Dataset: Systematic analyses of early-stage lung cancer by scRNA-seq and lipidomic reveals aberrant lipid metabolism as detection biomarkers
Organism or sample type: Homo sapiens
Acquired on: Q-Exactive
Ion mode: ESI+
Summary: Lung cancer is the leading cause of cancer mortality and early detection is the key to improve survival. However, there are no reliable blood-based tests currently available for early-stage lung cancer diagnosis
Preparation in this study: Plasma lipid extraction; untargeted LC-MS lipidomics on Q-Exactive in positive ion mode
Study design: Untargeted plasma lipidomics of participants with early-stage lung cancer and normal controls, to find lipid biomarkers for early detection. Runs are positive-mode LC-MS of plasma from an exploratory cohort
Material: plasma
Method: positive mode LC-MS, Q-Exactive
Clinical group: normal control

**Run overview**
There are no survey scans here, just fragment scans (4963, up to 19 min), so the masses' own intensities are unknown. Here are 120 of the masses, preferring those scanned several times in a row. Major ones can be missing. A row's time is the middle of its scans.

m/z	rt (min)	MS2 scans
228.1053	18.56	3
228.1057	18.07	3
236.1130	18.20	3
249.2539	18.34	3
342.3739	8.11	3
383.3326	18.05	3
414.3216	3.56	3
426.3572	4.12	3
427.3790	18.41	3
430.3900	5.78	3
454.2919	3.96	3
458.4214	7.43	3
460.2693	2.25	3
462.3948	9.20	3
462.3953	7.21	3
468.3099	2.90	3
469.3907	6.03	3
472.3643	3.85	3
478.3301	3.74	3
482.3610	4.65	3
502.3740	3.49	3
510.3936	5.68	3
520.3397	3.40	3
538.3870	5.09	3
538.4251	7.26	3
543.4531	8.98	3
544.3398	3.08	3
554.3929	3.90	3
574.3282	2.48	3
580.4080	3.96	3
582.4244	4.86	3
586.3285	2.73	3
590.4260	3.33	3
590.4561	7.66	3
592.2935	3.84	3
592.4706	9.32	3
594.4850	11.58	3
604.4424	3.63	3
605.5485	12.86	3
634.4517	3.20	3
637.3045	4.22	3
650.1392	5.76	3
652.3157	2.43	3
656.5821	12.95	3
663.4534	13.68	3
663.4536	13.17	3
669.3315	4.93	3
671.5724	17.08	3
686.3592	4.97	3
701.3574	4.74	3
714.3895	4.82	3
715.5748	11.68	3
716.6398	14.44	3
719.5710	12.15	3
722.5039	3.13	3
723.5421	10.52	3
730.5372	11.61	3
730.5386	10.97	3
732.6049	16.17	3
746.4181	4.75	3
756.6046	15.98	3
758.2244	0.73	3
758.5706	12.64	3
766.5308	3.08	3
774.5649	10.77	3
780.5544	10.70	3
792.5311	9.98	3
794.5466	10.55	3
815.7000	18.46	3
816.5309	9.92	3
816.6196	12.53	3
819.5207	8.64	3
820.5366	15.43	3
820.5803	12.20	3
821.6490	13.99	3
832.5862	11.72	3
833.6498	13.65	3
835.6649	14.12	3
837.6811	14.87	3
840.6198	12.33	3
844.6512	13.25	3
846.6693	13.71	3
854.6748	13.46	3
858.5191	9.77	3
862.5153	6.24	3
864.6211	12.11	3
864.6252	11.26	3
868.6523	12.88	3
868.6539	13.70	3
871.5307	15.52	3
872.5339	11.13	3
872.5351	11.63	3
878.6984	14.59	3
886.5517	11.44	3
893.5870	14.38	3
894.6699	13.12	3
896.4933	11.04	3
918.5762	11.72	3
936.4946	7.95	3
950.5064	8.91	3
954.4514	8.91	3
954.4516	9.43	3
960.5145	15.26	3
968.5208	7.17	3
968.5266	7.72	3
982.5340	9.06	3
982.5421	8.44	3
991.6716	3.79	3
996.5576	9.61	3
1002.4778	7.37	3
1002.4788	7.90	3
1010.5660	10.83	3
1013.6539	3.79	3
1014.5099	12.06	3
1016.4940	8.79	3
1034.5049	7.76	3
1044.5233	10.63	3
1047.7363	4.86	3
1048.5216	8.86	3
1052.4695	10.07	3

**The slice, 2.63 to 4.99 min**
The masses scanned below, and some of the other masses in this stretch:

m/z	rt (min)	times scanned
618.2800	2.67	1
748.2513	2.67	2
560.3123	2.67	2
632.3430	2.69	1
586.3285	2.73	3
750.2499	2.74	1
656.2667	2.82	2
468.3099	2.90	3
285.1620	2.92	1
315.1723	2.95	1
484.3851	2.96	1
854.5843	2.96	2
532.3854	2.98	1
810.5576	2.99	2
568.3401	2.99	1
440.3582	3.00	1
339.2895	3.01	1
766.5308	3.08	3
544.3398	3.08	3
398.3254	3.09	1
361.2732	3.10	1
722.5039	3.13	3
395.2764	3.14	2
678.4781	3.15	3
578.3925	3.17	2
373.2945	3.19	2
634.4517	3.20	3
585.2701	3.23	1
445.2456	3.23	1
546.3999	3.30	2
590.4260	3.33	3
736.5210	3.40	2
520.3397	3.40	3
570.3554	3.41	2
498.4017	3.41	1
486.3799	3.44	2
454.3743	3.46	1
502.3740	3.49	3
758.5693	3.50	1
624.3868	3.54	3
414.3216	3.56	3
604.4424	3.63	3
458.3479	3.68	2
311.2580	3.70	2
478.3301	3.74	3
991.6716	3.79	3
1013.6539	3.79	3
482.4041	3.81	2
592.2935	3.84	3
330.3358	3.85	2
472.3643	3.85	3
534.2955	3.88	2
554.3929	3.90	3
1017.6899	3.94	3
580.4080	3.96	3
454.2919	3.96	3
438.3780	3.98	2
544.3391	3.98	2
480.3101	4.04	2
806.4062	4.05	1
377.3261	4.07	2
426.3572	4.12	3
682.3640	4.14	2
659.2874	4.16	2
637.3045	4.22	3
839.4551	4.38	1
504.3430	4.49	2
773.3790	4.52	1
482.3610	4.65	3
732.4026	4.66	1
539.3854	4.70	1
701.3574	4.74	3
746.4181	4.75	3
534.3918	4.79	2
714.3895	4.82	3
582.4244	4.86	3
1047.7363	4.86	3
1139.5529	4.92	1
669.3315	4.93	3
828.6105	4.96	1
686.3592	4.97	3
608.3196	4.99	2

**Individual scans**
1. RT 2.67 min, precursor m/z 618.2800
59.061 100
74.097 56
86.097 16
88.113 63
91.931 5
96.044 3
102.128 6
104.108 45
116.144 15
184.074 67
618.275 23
Fragments with one fitting formula: 116.144 C7H18N+, 104.108 C5H14NO+, 102.128 C6H16N+, 88.113 C5H14N+, 86.097 C5H12N+, 74.097 C4H12N+, 59.061 C2H7N2+. Commonly read as 104.108 (choline), though other structures fit. Formula: undetermined. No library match.

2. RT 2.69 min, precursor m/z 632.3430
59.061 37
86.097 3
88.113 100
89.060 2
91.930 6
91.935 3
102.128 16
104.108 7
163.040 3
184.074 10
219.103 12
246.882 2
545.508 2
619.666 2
Fragments with one fitting formula: 104.108 C5H14NO+, 102.128 C6H16N+, 88.113 C5H14N+, 59.061 C2H7N2+. Formula: undetermined. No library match.

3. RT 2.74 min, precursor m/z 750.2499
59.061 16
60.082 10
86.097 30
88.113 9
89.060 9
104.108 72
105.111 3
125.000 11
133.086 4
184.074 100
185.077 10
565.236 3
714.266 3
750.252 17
Fragments with one fitting formula: 104.108 C5H14NO+, 89.060 C4H9O2+, 88.113 C5H14N+, 86.097 C5H12N+, 60.082 C3H10N+, 59.061 C2H7N2+. Commonly read as 104.108 (choline), though other structures fit. Formula: undetermined. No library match.

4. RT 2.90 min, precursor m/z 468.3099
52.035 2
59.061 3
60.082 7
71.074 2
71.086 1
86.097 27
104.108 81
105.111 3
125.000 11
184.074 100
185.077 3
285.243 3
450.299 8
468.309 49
Lipid: LPC 14:0 (C22H46NO7P, [M+H]+).
Peak formulas, by exact mass: 60.082 = C3H10N+ | 86.097 = C5H12N+ | 104.108 = C5H14NO+ | 125.000 = C2H6O4P+ | 450.299 = C22H45NO6P+ (H2O lost) | 468.309 = C22H47NO7P+ precursor

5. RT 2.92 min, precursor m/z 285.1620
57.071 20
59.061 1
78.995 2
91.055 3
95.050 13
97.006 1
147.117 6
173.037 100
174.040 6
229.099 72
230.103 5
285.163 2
C15H26O3P+; most likely C15H25O3P as [M+H]+. No structure assigned.
Peak formulas, by exact mass: 57.071 = C4H9+ | 147.117 = C11H15+ | 173.037 = C7H10O3P+ | 229.099 = C11H18O3P+ (C4H8 lost) | 285.163 = C15H26O3P+ precursor
Structure candidates for C15H25O3P [M+H]+, most likely first: (2,4-ditert-butylphenoxy)-methylphosphinic acid, CC(C)(C)c1ccc(OP(C)(=O)O)c(C(C)(C)C)c1: 32% | (2,4-ditert-butylphenyl) methyl hydrogen phosphite, COP(O)Oc1ccc(C(C)(C)C)cc1C(C)(C)C: 18% | not listed: 50%

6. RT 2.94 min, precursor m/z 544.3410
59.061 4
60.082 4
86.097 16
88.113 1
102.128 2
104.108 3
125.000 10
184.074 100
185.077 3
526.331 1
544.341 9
Lipid: LPC 20:4 (C28H50NO7P, [M+H]+).
Peak formulas, by exact mass: 86.097 = C5H12N+ | 125.000 = C2H6O4P+ | 544.341 = C28H51NO7P+ precursor

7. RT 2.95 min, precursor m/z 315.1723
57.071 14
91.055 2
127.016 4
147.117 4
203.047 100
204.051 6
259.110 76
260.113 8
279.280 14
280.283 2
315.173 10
C16H28O4P+; most likely C16H27O4P as [M+H]+. No structure assigned.
Peak formulas, by exact mass: 57.071 = C4H9+ | 147.117 = C11H15+ | 203.047 = C8H12O4P+ | 259.110 = C12H20O4P+ (C4H8 lost) | 315.173 = C16H28O4P+ precursor
Structure candidates for C16H27O4P [M+H]+, most likely first: COP(=O)(OC)Oc1ccc(C(C)(C)C)cc1C(C)(C)C (in silico): 19% | not listed: 81%

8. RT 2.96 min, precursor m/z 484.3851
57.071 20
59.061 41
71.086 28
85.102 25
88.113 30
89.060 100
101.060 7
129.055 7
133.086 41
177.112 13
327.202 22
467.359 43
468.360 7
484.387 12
Ion formula C24H54NO8+; adduct and structure open.
Peak formulas, by exact mass: 57.071 = C4H9+ | 71.086 = C5H11+ | 85.102 = C6H13+ | 89.060 = C4H9O2+ | 101.060 = C5H9O2+ | 129.055 = C6H9O3+ | 133.086 = C6H13O3+ | 177.112 = C8H17O4+ | 327.202 = C14H31O8+ | 467.359 = C24H51O8+ (NH3 lost) | 484.387 = C24H54NO8+ precursor

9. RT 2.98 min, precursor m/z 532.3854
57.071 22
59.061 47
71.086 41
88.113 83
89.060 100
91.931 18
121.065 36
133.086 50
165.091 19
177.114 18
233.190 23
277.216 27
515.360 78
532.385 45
Ion formula C28H54NO8+; adduct and structure open.
Peak formulas, by exact mass: 57.071 = C4H9+ | 71.086 = C5H11+ | 121.065 = C8H9O+ | 165.091 = C10H13O2+ | 233.190 = C16H25O+ | 277.216 = C18H29O2+ | 515.360 = C28H51O8+ (NH3 lost) | 532.385 = C28H54NO8+ precursor

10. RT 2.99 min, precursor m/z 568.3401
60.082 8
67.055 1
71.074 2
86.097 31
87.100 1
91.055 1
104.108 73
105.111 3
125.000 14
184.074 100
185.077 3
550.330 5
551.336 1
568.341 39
[M+H]+ of LPC 22:6, C30H50NO7P (rule-based lipid annotation).
Peak formulas, by exact mass: 60.082 = C3H10N+ | 86.097 = C5H12N+ | 104.108 = C5H14NO+ | 125.000 = C2H6O4P+ | 550.330 = C30H49NO6P+ (H2O lost) | 568.341 = C30H51NO7P+ precursor

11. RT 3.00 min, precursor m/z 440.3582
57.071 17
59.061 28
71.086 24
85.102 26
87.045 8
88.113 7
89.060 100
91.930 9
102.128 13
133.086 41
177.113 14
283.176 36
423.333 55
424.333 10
C22H50NO7+; most likely C22H46O7 as [M+NH4]+. No structure assigned.
Peak formulas, by exact mass: 57.071 = C4H9+ | 71.086 = C5H11+ | 85.102 = C6H13+ | 87.045 = C4H7O2+ | 89.060 = C4H9O2+ | 133.086 = C6H13O3+ | 177.113 = C8H17O4+ | 283.176 = C12H27O7+ | 423.333 = C22H47O7+ (NH3 lost)
Structure candidates for C22H46O7 [M+NH4]+, most likely first: CCCCCCCCCCOCCOCCOCCOCCOCCOCCO: 45% | CC(C)CCCCCCCOCCOCCOCCOCCOCCOCCO: 6% | not listed: 49%

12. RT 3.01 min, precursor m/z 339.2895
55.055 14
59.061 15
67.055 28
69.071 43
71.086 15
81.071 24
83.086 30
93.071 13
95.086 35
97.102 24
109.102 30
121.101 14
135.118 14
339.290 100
Ion formula C21H39O3+; adduct and structure open. Likely class: Glycerolipids.
Peak formulas, by exact mass: 55.055 = C4H7+ | 67.055 = C5H7+ | 69.071 = C5H9+ | 71.086 = C5H11+ | 81.071 = C6H9+ | 83.086 = C6H11+ | 93.071 = C7H9+ | 95.086 = C7H11+ | 97.102 = C7H13+ | 109.102 = C8H13+ | 121.101 = C9H13+ | 135.118 = C10H15+ | 339.290 = C21H39O3+ precursor

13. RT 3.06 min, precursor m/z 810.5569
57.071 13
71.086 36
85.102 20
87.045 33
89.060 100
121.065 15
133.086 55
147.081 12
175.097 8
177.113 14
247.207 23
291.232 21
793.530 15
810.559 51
C41H80NO14+; most likely C41H76O14 as [M+NH4]+. No structure assigned. Likely class: Phenol ethers.
Peak formulas, by exact mass: 57.071 = C4H9+ | 71.086 = C5H11+ | 85.102 = C6H13+ | 87.045 = C4H7O2+ | 89.060 = C4H9O2+ | 121.065 = C8H9O+ | 133.086 = C6H13O3+ | 147.081 = C10H11O+ | 175.097 = C8H15O4+ | 177.113 = C8H17O4+ | 247.207 = C17H27O+ | 291.232 = C19H31O2+ | 793.530 = C41H77O14+ (NH3 lost) | 810.559 = C41H80NO14+ precursor
Structure candidates for C41H76O14 [M+NH4]+, most likely first: CCCCCCCCCc1ccc(OCCOCCOCCOCCOCCOCCOCCOCCOCCOCCOCCOCCOCCO)cc1: 46% | CCCCCCC(C)(C)c1ccc(OCCOCCOCCOCCOCCOCCOCCOCCOCCOCCOCCOCCOCCO)cc1: 7% | CCC(C)CCC(CC)c1ccc(OCCOCCOCCOCCOCCOCCOCCOCCOCCOCCOCCOCCOCCO)cc1: 5% | CCCCCC(C)(CC)c1ccc(OCCOCCOCCOCCOCCOCCOCCOCCOCCOCCOCCOCCOCCO)cc1: 4% | not listed: 38%

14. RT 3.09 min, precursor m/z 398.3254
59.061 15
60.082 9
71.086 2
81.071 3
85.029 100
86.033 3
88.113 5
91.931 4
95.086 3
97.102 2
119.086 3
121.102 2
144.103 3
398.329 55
Level 3: CAR 16:1 | C23H43NO4 | [M+H]+.
Peak formulas, by exact mass: 60.082 = C3H10N+ | 85.029 = C4H5O2+ | 88.113 = C5H14N+ | 398.329 = C23H44NO4+ precursor

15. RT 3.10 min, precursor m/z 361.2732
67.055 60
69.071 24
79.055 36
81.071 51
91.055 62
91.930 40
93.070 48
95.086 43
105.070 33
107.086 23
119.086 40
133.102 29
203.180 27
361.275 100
Tentative composition C23H37O3+.
Peak formulas, by exact mass: 67.055 = C5H7+ | 69.071 = C5H9+ | 79.055 = C6H7+ | 81.071 = C6H9+ | 91.055 = C7H7+ | 93.070 = C7H9+ | 95.086 = C7H11+ | 105.070 = C8H9+ | 107.086 = C8H11+ | 119.086 = C9H11+ | 133.102 = C10H13+ | 203.180 = C15H23+ | 361.275 = C23H37O3+ precursor

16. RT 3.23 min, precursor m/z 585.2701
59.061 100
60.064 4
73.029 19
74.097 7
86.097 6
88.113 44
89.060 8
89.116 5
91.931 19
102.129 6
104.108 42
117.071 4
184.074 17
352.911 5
Fragments with one fitting formula: 104.108 C5H14NO+, 102.129 C6H16N+, 89.060 C4H9O2+, 88.113 C5H14N+, 86.097 C5H12N+, 74.097 C4H12N+, 73.029 C3H5O2+, 59.061 C2H7N2+. Commonly read as 104.108 (choline), though other structures fit. Formula: undetermined. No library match.

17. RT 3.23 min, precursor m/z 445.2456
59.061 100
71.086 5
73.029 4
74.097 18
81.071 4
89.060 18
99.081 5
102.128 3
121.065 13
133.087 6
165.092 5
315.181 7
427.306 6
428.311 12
Fragments with one fitting formula: 89.060 C4H9O2+, 74.097 C4H12N+, 71.086 C5H11+, 59.061 C2H7N2+. Commonly read as 89.060 (polyethylene glycol unit), though other structures fit. Formula: undetermined. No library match.

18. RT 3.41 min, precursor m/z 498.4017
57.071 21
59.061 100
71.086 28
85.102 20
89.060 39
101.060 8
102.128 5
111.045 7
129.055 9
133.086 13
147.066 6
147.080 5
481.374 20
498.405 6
Ion formula C25H56NO8+; adduct and structure open.
Peak formulas, by exact mass: 57.071 = C4H9+ | 71.086 = C5H11+ | 85.102 = C6H13+ | 89.060 = C4H9O2+ | 101.060 = C5H9O2+ | 111.045 = C6H7O2+ | 129.055 = C6H9O3+ | 133.086 = C6H13O3+ | 147.066 = C6H11O4+ | 147.080 = C10H11O+ | 481.374 = C25H53O8+ (NH3 lost) | 498.405 = C25H56NO8+ precursor

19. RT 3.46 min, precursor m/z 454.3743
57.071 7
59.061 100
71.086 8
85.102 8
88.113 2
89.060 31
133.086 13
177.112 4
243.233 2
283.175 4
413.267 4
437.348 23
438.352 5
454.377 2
C23H52NO7+; most likely C23H48O7 as [M+NH4]+. No structure assigned. Much of the strong signal is not assigned to this ion.

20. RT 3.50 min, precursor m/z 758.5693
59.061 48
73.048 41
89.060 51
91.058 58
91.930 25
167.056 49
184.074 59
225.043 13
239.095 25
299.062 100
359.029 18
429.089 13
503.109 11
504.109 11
Fragments are those of a phosphatidylcholine. Mass fits PC 34:2, C42H80NO8P, as [M+H]+.

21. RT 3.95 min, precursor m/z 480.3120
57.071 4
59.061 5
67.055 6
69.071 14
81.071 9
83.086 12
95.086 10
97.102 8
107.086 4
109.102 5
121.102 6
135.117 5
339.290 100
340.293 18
Ion formula C23H47NO7P+; adduct and structure open.
Peak formulas, by exact mass: 57.071 = C4H9+ | 67.055 = C5H7+ | 69.071 = C5H9+ | 81.071 = C6H9+ | 83.086 = C6H11+ | 95.086 = C7H11+ | 97.102 = C7H13+ | 109.102 = C8H13+ | 121.102 = C9H13+ | 135.117 = C10H15+ | 339.290 = C21H39O3+

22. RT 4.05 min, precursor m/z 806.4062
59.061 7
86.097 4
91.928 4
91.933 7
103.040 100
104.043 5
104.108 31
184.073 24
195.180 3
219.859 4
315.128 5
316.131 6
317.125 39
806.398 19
Fragments with one fitting formula: 104.108 C5H14NO+, 103.040 C4H7O3+, 59.061 C2H7N2+. Commonly read as 104.108 (choline), though other structures fit. Formula: undetermined. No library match.

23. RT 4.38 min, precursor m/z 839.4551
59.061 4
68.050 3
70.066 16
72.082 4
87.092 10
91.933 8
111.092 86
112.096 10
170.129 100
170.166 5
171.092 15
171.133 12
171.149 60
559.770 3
Fragments with one fitting formula: 111.092 C6H11N2+, 87.092 C4H11N2+, 70.066 C4H8N+. Commonly read as 70.066 (proline immonium), though other structures fit. Formula: undetermined. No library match.

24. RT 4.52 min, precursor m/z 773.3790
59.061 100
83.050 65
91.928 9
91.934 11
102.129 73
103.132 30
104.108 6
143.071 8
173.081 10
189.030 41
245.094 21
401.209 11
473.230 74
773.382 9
Fragments with one fitting formula: 104.108 C5H14NO+, 102.129 C6H16N+, 59.061 C2H7N2+. Formula: undetermined. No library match.

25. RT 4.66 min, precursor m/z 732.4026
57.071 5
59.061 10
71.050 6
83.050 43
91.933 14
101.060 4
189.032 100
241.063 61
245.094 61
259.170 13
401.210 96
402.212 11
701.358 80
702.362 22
Fragments with one fitting formula: 59.061 C2H7N2+, 57.071 C4H9+. Formula: undetermined. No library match.

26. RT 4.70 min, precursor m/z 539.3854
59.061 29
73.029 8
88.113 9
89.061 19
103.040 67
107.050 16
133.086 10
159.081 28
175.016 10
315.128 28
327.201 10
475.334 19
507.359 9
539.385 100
Neutral losses: CH4O to 507.359. Fragments with one fitting formula: 103.040 C4H7O3+, 89.061 C4H9O2+, 88.113 C5H14N+, 73.029 C3H5O2+, 59.061 C2H7N2+. Commonly read as 89.061 (polyethylene glycol unit), though other structures fit. Formula: undetermined. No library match.

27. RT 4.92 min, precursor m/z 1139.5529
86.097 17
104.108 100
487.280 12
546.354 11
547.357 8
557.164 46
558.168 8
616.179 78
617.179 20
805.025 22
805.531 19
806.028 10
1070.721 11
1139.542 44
Fragments with one fitting formula: 104.108 C5H14NO+, 86.097 C5H12N+. Commonly read as 104.108 (choline), though other structures fit. Formula: undetermined. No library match.

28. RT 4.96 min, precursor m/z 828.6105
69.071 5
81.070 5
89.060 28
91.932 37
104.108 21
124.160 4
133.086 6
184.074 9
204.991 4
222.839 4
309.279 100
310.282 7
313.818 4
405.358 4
Ion formula C42H86NO14+; adduct and structure open.
Peak formulas, by exact mass: 69.071 = C5H9+ | 81.070 = C6H9+ | 89.060 = C4H9O2+ | 133.086 = C6H13O3+ | 309.279 = C20H37O2+ | 405.358 = C23H49O5+

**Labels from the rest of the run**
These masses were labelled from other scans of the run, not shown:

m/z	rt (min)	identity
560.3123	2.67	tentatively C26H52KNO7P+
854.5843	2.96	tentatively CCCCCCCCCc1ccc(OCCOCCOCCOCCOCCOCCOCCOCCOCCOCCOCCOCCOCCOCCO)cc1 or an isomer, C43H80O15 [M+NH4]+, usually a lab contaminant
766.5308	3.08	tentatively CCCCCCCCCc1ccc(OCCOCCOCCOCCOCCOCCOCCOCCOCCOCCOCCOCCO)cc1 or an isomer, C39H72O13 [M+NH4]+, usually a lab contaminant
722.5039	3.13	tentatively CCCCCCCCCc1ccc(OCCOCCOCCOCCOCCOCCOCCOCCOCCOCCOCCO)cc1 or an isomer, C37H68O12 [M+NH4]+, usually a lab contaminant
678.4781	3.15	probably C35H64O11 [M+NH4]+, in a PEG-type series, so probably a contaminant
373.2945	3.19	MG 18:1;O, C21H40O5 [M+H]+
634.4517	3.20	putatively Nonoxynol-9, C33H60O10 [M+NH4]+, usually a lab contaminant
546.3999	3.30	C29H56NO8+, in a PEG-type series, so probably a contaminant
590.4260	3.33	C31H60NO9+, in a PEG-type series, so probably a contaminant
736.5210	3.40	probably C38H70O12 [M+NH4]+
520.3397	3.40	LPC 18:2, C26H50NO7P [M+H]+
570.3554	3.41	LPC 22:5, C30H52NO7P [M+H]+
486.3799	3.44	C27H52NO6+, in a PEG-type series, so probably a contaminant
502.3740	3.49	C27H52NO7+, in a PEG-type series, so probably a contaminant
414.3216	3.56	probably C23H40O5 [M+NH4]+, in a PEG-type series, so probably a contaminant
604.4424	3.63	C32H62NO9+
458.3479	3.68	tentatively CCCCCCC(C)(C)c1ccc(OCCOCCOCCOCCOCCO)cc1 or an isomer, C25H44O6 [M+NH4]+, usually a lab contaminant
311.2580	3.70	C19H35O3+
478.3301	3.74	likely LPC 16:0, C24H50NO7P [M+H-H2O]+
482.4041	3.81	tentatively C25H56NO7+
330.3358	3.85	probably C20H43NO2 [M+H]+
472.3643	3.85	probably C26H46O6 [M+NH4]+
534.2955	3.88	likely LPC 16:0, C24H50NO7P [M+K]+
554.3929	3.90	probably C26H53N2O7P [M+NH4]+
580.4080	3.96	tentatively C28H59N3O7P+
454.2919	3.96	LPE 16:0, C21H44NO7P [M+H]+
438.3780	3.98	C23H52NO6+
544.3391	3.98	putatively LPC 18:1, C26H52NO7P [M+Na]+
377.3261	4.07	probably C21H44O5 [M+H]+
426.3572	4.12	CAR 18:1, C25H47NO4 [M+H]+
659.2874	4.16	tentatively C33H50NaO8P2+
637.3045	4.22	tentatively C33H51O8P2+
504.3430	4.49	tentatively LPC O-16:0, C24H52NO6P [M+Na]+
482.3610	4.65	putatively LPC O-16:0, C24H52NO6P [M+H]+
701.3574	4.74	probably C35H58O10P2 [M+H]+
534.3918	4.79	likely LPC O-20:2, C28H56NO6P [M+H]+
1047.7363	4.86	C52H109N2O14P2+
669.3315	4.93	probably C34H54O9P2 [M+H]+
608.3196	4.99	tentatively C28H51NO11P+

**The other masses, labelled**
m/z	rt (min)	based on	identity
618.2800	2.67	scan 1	unlabelled
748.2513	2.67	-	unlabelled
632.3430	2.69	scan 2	unlabelled
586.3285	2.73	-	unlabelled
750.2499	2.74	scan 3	unlabelled
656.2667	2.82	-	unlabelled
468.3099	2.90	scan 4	LPC 14:0, C22H46NO7P [M+H]+
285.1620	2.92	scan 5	probably C15H25O3P [M+H]+
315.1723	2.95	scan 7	probably C16H27O4P [M+H]+
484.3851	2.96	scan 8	C24H54NO8+
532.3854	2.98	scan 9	C28H54NO8+
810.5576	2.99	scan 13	probably C41H76O14 [M+NH4]+, in a PEG-type series, so probably a contaminant
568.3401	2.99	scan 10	LPC 22:6, C30H50NO7P [M+H]+
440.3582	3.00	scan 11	probably C22H46O7 [M+NH4]+
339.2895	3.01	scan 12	C21H39O3+
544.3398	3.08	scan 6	LPC 20:4, C28H50NO7P [M+H]+
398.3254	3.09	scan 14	CAR 16:1, C23H43NO4 [M+H]+, though it lies in a PEG-type series
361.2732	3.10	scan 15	tentatively C23H37O3+
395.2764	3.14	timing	probably [M+Na]+ of the molecule that gives 373.2945 (MG 18:1;O)
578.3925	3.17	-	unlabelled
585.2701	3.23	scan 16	unlabelled
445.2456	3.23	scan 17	unlabelled
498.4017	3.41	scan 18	C25H56NO8+
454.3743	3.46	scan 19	probably C23H48O7 [M+NH4]+ (the spectrum may be mixed)
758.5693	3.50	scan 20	PC 34:2, C42H80NO8P [M+H]+
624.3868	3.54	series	likely a PEG-type polymer or detergent, in a series 44.026 Da apart in neutral mass
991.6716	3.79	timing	probably [2M+H]+ of the molecule that gives 478.3301 (likely LPC 16:0)
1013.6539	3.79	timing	probably [2M+Na]+ of the molecule that gives 478.3301 (likely LPC 16:0)
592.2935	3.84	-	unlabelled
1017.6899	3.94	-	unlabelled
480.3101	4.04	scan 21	C23H47NO7P+
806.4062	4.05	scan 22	unlabelled
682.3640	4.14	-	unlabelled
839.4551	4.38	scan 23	unlabelled
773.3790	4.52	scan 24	unlabelled
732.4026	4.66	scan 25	unlabelled
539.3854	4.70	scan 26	unlabelled
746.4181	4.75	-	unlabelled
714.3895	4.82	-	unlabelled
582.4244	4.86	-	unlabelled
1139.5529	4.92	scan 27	unlabelled
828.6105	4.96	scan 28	C42H86NO14+
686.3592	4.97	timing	probably [M+NH4]+ of the molecule that gives 669.3315 (C34H54O9P2)

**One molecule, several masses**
- At 3.19 min, 2 masses probably come from one molecule, MG 18:1;O (C21H40O5): 373.2945 [M+H]+ and 395.2764 [M+Na]+.
- At 3.74 min, 3 masses probably come from one molecule, likely LPC 16:0 (C24H50NO7P): 478.3301 [M+H-H2O]+, 991.6716 [2M+H]+ and 1013.6539 [2M+Na]+.
- At 4.93 min, 2 masses probably come from one molecule, C34H54O9P2: 669.3315 [M+H]+ and 686.3592 [M+NH4]+.